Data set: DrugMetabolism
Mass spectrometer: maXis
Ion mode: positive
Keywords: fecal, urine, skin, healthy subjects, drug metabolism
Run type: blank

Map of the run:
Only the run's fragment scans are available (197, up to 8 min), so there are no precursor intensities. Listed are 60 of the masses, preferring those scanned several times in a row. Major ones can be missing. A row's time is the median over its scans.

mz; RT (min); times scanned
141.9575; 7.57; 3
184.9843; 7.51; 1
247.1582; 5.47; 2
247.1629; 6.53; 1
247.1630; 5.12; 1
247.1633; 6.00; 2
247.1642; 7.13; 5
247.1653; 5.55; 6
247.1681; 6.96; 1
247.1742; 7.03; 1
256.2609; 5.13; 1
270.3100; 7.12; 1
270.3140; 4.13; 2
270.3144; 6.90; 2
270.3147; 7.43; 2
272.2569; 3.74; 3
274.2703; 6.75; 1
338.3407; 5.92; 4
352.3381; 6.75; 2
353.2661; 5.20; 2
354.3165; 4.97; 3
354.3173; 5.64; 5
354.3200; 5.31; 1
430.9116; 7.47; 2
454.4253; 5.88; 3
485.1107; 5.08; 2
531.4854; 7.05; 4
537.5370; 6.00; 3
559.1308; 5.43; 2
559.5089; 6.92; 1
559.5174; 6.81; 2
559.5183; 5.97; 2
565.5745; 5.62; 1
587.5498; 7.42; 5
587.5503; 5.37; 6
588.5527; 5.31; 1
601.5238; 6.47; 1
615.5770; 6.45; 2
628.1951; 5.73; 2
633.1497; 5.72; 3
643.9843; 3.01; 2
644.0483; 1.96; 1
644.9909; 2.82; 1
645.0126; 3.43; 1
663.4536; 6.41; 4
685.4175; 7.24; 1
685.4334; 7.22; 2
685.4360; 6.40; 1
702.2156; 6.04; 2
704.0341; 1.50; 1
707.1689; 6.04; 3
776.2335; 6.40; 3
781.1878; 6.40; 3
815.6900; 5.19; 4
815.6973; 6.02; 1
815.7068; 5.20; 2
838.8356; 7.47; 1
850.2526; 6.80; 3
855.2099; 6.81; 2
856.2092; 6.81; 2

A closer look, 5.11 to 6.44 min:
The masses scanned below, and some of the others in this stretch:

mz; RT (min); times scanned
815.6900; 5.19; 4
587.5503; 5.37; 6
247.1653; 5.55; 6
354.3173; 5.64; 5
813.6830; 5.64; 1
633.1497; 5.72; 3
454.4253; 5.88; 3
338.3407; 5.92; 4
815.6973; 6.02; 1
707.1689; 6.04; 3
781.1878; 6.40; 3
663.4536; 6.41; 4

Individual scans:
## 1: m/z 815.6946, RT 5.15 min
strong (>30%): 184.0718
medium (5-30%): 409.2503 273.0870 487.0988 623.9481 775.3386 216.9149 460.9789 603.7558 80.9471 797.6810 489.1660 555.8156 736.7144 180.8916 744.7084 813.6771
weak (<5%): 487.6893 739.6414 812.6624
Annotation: Fragments are those of a sphingomyelin. Mass fits SM 42:1;O2, C47H95N2O6P, as [M+H]+.
Assigned peaks: 797.6810 C47H94N2O5P+; 739.6414 C44H88N2O4P+; 184.0718 C5H15NO4P+

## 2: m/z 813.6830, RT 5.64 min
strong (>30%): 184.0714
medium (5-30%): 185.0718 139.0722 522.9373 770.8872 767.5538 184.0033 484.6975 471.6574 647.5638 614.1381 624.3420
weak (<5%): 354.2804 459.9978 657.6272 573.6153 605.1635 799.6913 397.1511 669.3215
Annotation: sphingomyelin; SM 42:2;O2; C47H93N2O6P; [M+H]+.
Assigned peaks: 354.2804 C24H36NO+; 184.0714 C5H15NO4P+

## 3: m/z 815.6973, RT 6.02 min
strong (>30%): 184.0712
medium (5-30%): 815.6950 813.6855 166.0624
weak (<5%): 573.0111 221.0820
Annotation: Level 3: SM 42:1;O2 | C47H95N2O6P | [M+H]+. Sum composition; the individual chains are not resolved.
Assigned peaks: 815.6950 precursor; 184.0712 C5H15NO4P+; 166.0624 C5H13NO3P+

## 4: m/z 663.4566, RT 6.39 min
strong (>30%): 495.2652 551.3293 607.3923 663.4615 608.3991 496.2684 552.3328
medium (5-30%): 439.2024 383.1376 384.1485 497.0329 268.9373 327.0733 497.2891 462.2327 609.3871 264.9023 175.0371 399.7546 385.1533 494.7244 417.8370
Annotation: [M+H]+ of C42H63O4P. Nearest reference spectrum Tris(2,4-di-tert-butylphenyl)phosphate, CC(C)(C)c1ccc(OP(=O)(Oc2ccc(C(C)(C)C)cc2C(C)(C)C)Oc2ccc(C(C)(C)C)cc2C(C)(C)C)c(C(C)(C)C)c1; the fit is partial, so an isomer is as likely.
Assigned peaks: 607.3923 C38H56O4P+; 551.3293 C34H48O4P+; 495.2652 C30H40O4P+; 439.2024 C26H32O4P+; 383.1376 C22H24O4P+; 327.0733 C18H16O4P+

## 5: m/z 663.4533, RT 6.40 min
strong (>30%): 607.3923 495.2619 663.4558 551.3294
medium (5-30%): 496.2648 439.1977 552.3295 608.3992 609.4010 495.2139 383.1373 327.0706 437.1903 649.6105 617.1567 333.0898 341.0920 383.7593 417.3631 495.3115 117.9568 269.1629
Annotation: [M+H]+ of C42H63O4P. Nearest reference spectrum Tris(2,4-di-tert-butylphenyl)phosphate, CC(C)(C)c1ccc(OP(=O)(Oc2ccc(C(C)(C)C)cc2C(C)(C)C)Oc2ccc(C(C)(C)C)cc2C(C)(C)C)c(C(C)(C)C)c1; the fit is partial, so an isomer is as likely.
Assigned peaks: 663.4558 precursor; 609.4010 C38H58O4P+; 607.3923 C38H56O4P+; 551.3294 C34H48O4P+; 383.1373 C22H24O4P+

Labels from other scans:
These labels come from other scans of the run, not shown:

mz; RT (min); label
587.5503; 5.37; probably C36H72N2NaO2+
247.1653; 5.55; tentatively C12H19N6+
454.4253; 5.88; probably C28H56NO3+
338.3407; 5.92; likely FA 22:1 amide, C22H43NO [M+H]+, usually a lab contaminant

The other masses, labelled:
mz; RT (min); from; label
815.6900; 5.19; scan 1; SM 42:1;O2, C47H95N2O6P [M+H]+
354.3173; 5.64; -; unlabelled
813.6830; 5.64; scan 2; SM 42:2;O2, C47H93N2O6P [M+H]+
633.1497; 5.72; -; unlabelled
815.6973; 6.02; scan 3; SM 42:1;O2, C47H95N2O6P [M+H]+
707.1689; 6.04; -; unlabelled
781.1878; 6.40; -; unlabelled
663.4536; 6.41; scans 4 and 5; tentatively Tris(2,4-di-tert-butylphenyl)phosphate or an isomer, C42H63O4P [M+H]+, usually a lab contaminant